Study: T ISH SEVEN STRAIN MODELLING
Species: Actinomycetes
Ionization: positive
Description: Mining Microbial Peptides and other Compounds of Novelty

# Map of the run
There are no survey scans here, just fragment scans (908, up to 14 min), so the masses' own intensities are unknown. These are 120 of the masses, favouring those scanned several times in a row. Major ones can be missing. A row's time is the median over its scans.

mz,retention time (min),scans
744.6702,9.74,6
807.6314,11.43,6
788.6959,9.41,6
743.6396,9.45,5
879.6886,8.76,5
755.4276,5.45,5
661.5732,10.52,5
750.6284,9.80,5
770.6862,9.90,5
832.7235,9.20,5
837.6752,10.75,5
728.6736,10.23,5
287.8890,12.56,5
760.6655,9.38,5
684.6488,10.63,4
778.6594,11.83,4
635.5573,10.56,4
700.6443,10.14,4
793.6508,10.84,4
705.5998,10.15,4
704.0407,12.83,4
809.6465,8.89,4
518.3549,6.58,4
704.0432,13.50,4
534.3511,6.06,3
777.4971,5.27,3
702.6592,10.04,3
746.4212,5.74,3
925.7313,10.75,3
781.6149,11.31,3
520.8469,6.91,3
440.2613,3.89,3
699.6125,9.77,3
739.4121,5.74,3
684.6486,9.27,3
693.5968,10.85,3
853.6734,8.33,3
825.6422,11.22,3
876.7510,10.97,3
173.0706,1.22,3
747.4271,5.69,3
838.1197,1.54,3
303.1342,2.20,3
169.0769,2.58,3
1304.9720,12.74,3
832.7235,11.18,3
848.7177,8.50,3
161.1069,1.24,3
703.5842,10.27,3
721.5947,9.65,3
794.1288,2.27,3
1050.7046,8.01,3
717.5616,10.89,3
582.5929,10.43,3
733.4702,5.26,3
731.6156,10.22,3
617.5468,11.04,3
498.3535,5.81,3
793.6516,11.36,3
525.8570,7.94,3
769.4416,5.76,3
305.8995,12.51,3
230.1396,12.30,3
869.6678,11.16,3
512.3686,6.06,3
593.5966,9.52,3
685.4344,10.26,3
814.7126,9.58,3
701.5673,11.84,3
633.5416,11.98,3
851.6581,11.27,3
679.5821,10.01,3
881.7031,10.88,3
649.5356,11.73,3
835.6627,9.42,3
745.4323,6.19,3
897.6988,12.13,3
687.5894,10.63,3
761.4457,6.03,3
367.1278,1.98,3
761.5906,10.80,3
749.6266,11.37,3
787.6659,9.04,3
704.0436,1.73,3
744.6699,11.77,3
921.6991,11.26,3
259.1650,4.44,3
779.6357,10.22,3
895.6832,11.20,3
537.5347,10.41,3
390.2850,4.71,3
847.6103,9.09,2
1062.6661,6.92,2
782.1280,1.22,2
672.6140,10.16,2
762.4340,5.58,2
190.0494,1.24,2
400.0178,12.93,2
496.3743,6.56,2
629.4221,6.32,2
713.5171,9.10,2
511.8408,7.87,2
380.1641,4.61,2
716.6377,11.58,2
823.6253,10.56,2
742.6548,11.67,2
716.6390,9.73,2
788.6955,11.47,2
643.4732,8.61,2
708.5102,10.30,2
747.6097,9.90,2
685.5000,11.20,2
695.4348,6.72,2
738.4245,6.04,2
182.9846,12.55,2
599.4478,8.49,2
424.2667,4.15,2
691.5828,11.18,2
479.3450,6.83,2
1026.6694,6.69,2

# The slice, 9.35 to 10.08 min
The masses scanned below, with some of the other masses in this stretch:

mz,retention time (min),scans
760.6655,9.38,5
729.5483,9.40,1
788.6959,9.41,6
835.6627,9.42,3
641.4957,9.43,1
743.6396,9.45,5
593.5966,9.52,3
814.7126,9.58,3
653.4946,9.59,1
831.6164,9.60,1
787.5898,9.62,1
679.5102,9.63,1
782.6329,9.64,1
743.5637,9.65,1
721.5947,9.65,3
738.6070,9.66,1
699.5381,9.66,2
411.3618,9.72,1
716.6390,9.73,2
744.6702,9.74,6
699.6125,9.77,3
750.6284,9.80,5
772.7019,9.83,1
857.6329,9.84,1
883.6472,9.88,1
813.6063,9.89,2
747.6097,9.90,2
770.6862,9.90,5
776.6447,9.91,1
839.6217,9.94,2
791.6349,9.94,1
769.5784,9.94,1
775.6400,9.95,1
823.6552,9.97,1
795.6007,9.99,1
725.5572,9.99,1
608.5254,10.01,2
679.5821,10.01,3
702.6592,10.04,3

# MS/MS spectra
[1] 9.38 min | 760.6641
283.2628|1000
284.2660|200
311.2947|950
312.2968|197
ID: [M+NH4]+ of C44H86O8; probably CCCCCCCCCCCCCCCCCC(=O)OCCOCCOCCOCCOCCOC(=O)CCCCCCCCCCCCCCC or a near isomer. Class: Glycerolipids.
Annotated peaks:
- m/z 283.2628 C18H35O2+
- m/z 311.2947 C20H39O2+

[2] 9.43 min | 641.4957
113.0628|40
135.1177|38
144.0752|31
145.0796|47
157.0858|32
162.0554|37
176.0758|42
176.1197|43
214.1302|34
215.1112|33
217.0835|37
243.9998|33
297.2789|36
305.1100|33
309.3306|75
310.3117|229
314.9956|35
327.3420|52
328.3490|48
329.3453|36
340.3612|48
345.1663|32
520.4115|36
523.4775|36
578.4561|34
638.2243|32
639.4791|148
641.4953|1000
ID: Low-mass fragments fit 144.0752 C5H10N3O2+, 135.1177 C10H15+.

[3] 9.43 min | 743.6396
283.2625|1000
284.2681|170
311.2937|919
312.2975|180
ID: Appears at about the same time as scan 1, and the two masses fit one molecule, C44H86O8, as [M+NH4]+ there and [M+H]+ here. The ion is then C44H87O8+.
Annotated peaks:
- m/z 283.2625 C18H35O2+
- m/z 311.2937 C20H39O2+
Structure candidates for C44H86O8 [M+H]+, most likely first:
- CCCCCCCCCCCCCCCCCC(=O)OCCOCCOCCOCCOCCOC(=O)CCCCCCCCCCCCCCC (0.45)
- something else (0.55)

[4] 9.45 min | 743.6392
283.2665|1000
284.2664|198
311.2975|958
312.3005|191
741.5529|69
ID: Comes out with scan 1, and together they fit one molecule, C44H86O8, as [M+NH4]+ there and [M+H]+ here. The ion is then C44H87O8+.

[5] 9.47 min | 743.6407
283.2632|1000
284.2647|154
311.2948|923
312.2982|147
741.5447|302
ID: Comes out with scan 1, and the two masses fit one molecule, C44H86O8, as [M+NH4]+ there and [M+H]+ here. So this ion is probably C44H87O8+.
Annotated peaks:
- m/z 283.2632 C18H35O2+
- m/z 311.2948 C20H39O2+
Structure candidates for C44H86O8 [M+H]+, most likely first:
- CCCCCCCCCCCCCCCCCC(=O)OCCOCCOCCOCCOCCOC(=O)CCCCCCCCCCCCCCC (0.45)
- something else (0.55)

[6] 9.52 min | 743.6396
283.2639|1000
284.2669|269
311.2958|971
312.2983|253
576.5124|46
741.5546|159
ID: Elutes with scan 1, and the two masses fit one molecule, C44H86O8, as [M+NH4]+ there and [M+H]+ here. That would make the ion C44H87O8+.
Annotated peaks:
- m/z 283.2639 C18H35O2+
- m/z 311.2958 C20H39O2+
Structure candidates for C44H86O8 [M+H]+, most likely first:
- CCCCCCCCCCCCCCCCCC(=O)OCCOCCOCCOCCOCCOC(=O)CCCCCCCCCCCCCCC (0.45)
- something else (0.55)

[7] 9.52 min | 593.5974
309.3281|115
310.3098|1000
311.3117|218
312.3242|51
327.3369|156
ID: [M+H]+ of C38H76N2O2; probably CCCCCCCCCCCCCCCCCC(=O)NCCNC(=O)CCCCCCCCCCCCCCCCC or a near isomer. Class: Fatty Acyls.
Annotated peaks:
- m/z 309.3281 C20H41N2+
- m/z 310.3098 C20H40NO+
- m/z 312.3242 C20H42NO+
- m/z 327.3369 C20H43N2O+

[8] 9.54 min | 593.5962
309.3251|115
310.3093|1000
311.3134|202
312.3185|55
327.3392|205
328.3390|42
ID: Ion formula probably C38H77N2O2+. The call may need more than this one scan.
Annotated peaks:
- m/z 309.3251 C20H41N2+
- m/z 310.3093 C20H40NO+
Structure candidates for C38H76N2O2 [M+H]+, most likely first:
- CCCCCCCCCCCCCCCCCC(=O)NCCNC(=O)CCCCCCCCCCCCCCCCC (0.39)
- something else (0.61)

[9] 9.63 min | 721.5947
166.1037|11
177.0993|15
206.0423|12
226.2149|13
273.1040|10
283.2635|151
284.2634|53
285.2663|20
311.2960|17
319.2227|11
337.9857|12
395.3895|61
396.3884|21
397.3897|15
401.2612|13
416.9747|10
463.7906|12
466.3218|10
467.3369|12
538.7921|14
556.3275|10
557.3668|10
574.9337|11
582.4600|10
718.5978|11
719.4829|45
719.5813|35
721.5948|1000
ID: Ion formula probably C44H81O7+. This scan alone may not settle the call.
Annotated peaks:
- m/z 283.2635 C18H35O2+
- m/z 311.2960 C20H39O2+
- m/z 395.3895 C26H51O2+
- m/z 467.3369 C27H47O6+
- m/z 721.5948 C44H81O7+ (precursor)
Structure candidates for C44H80O7 [M+H]+, most likely first:
- CCCCCCCCCCCCCCCCCCCCC1OC(=O)CC2(O)CC(=O)OC1(CCCCCCCCCCCCCCCC)OC2=O (0.11)
- CCCCCCCCCCCCCCCCC12OC(=O)CC(O)(CC(=O)OC1CCCCCCCCCCCCCCCCCC(C)C)C(=O)O2 (0.04)
- something else (0.85)

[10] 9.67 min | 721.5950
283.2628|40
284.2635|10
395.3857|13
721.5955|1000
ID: [M+Na]+ of C42H82O7; probably CCCCCCCCCCCCCCCCCC(=O)OCCOCCOCCOCCOC(=O)CCCCCCCCCCCCCCC or a near isomer. This ion alone may not settle the call.
Annotated peaks:
- m/z 283.2628 C18H35O2+
- m/z 395.3857 C26H51O2+
- m/z 721.5955 C42H82NaO7+ (precursor)

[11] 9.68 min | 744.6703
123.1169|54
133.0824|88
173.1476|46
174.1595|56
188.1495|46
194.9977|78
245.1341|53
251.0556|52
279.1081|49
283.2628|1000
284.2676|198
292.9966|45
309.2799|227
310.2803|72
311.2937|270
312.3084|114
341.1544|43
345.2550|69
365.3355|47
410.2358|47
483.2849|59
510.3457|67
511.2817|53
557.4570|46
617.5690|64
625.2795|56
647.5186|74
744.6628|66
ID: Ion formula probably C44H90NO7+.
Annotated peaks:
- m/z 123.1169 C9H15+
- m/z 283.2628 C18H35O2+
- m/z 309.2799 C20H37O2+
- m/z 311.2937 C20H39O2+
- m/z 617.5690 C37H77O6+
- m/z 744.6628 C44H90NO7+ (precursor)
Structure candidates for C44H86O7 [M+NH4]+, most likely first:
- CCCCCCCCCCCCCCCCCC(=O)OCCOCCOCCOCCOC(=O)CCCCCCCCCCCCCCCCC (0.29)
- something else (0.71)

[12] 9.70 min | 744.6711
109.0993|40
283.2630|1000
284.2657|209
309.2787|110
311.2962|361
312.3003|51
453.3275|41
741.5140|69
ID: Ion formula probably C44H90NO7+.
Annotated peaks:
- m/z 283.2630 C18H35O2+
- m/z 309.2787 C20H37O2+
- m/z 311.2962 C20H39O2+
Structure candidates for C44H86O7 [M+NH4]+, most likely first:
- CCCCCCCCCCCCCCCCCC(=O)OCCOCCOCCOCCOC(=O)CCCCCCCCCCCCCCCCC (0.39)
- CC(C)CCCCCCCCCCCCCCC(=O)OCCOCCOCCOCCOC(=O)CCCCCCCCCCCCCCC(C)C (0.10)
- CCCCCCCCC=CCCCCCCCCOCCOCCOCCOCCOCCOC(=O)CCCCCCCCCCCCCCC (in silico) (0.03)
- something else (0.48)

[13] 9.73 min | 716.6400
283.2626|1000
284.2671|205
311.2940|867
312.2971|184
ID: Appears at about the same time as scan 10, and together they fit one molecule, C42H82O7, as [M+Na]+ there and [M+NH4]+ here. [M+NH4]+ of C42H82O7; probably CCCCCCCCCCCCCCCCCC(=O)OCCOCCOCCOCCOC(=O)CCCCCCCCCCCCCCC or a near isomer. Class: Glycerolipids.
Annotated peaks:
- m/z 283.2626 C18H35O2+
- m/z 311.2940 C20H39O2+

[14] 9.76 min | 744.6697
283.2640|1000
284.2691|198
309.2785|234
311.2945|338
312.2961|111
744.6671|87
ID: Ion formula probably C44H90NO7+.
Annotated peaks:
- m/z 283.2640 C18H35O2+
- m/z 309.2785 C20H37O2+
- m/z 311.2945 C20H39O2+
- m/z 744.6671 C44H90NO7+ (precursor)
Structure candidates for C44H86O7 [M+NH4]+, most likely first:
- CCCCCCCCCCCCCCCCCC(=O)OCCOCCOCCOCCOC(=O)CCCCCCCCCCCCCCCCC (0.39)
- CC(C)CCCCCCCCCCCCCCC(=O)OCCOCCOCCOCCOC(=O)CCCCCCCCCCCCCCC(C)C (0.10)
- CCCCCCCCC=CCCCCCCCCOCCOCCOCCOCCOCCOC(=O)CCCCCCCCCCCCCCC (in silico) (0.03)
- something else (0.48)

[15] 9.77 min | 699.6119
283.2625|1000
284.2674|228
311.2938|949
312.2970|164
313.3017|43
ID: [M+H]+ of C42H82O7; a weak lead is CCCCCCCCCCCCCCCCCC(=O)OCCOCCOCCOCCOC(=O)CCCCCCCCCCCCCCC or something close to it.
Annotated peaks:
- m/z 283.2625 C18H35O2+
- m/z 311.2938 C20H39O2+

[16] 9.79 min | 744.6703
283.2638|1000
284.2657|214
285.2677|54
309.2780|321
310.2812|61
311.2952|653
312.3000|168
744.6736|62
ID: Ion formula probably C44H90NO7+.
Annotated peaks:
- m/z 283.2638 C18H35O2+
- m/z 309.2780 C20H37O2+
- m/z 311.2952 C20H39O2+
- m/z 744.6736 C44H90NO7+ (precursor)
Structure candidates for C44H86O7 [M+NH4]+, most likely first:
- CCCCCCCCCCCCCCCCCC(=O)OCCOCCOCCOCCOC(=O)CCCCCCCCCCCCCCCCC (0.39)
- CC(C)CCCCCCCCCCCCCCC(=O)OCCOCCOCCOCCOC(=O)CCCCCCCCCCCCCCC(C)C (0.10)
- CCCCCCCCC=CCCCCCCCCOCCOCCOCCOCCOCCOC(=O)CCCCCCCCCCCCCCC (in silico) (0.03)
- something else (0.48)

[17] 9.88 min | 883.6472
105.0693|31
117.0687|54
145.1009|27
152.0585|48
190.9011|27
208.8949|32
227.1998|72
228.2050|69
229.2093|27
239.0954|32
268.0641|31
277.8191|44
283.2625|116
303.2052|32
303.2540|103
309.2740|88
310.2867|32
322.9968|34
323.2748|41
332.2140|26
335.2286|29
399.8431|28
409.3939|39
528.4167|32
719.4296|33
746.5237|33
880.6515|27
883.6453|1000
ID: Low-mass fragments fit 145.1009 C11H13+, 105.0693 C8H9+.

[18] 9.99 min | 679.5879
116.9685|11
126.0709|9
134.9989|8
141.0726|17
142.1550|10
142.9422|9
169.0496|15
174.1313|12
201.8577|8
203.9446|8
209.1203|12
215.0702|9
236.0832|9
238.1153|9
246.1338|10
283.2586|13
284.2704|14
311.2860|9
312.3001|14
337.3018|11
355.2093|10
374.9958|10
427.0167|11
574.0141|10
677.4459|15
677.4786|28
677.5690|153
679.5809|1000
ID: Ion formula probably C42H79O6+.

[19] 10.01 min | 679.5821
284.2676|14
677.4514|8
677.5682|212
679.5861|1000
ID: Ion formula probably C42H79O6+. This scan alone may not settle the call.

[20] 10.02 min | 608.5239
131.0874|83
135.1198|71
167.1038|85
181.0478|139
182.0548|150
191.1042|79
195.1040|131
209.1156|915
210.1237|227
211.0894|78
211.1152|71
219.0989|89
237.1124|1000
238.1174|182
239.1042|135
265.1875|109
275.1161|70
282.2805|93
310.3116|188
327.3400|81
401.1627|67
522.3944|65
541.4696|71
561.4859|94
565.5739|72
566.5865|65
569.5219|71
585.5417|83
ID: Ion formula probably C37H70NO5+.
Annotated peaks:
- m/z 181.0478 C9H9O4+
- m/z 209.1156 C12H17O3+
- m/z 237.1124 C13H17O4+
- m/z 282.2805 C18H36NO+
- m/z 310.3116 C20H40NO+
- m/z 561.4859 C36H65O4+

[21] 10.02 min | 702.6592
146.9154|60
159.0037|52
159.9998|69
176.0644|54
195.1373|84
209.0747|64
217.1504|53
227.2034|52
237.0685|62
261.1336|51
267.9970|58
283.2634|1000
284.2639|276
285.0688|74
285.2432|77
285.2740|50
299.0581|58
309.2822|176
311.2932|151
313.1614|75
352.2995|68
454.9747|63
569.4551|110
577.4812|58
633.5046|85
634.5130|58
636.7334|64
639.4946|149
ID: Tentative formulas, best first: C42H88NO6+ 0.22.

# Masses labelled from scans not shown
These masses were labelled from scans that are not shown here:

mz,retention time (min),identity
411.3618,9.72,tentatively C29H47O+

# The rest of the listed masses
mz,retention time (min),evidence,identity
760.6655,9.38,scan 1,"likely CCCCCCCCCCCCCCCCCC(=O)OCCOCCOCCOCCOCCOC(=O)CCCCCCCCCCCCCCC or an isomer, C44H86O8 [M+NH4]+, usually a lab contaminant"
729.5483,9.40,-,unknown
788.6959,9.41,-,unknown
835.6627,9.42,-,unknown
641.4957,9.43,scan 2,unknown
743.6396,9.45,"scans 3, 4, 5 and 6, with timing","probably [M+H]+ of the molecule that gives 760.6655 (C44H86O8), usually a lab contaminant"
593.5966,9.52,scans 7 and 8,"likely CCCCCCCCCCCCCCCCCC(=O)NCCNC(=O)CCCCCCCCCCCCCCCCC or an isomer, C38H76N2O2 [M+H]+, usually a lab contaminant"
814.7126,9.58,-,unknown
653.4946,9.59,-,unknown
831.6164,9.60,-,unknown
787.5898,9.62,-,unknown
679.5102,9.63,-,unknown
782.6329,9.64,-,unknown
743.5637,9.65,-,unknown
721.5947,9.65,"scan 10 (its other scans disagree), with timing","probably [M+Na]+ of the molecule that gives 716.6390 (C42H82O7), usually a lab contaminant"
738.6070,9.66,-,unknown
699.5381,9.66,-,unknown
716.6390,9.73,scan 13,"likely CCCCCCCCCCCCCCCCCC(=O)OCCOCCOCCOCCOC(=O)CCCCCCCCCCCCCCC or an isomer, C42H82O7 [M+NH4]+, usually a lab contaminant"
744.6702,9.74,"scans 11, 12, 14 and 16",tentatively C44H90NO7+
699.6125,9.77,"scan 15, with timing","probably [M+H]+ of the molecule that gives 716.6390 (C42H82O7), usually a lab contaminant"
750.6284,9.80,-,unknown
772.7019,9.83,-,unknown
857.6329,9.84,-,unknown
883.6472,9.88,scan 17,unknown
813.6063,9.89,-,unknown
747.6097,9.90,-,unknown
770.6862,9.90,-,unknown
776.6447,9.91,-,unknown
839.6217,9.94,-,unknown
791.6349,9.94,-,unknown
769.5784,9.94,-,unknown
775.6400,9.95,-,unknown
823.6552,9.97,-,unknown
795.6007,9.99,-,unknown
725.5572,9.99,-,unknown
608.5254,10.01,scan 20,tentatively C37H70NO5+
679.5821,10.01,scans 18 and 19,tentatively C42H79O6+
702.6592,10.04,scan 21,unknown

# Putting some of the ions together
- At 9.38 min, 2 masses probably come from one molecule, likely CCCCCCCCCCCCCCCCCC(=O)OCCOCCOCCOCCOCCOC(=O)CCCCCCCCCCCCCCC or an isomer (C44H86O8), usually a lab contaminant: 760.6655 [M+NH4]+ and 743.6396 [M+H]+.
- At 9.73 min, 3 masses probably come from one molecule, likely CCCCCCCCCCCCCCCCCC(=O)OCCOCCOCCOCCOC(=O)CCCCCCCCCCCCCCC or an isomer (C42H82O7), usually a lab contaminant: 716.6390 [M+NH4]+, 699.6125 [M+H]+ and 721.5947 [M+Na]+.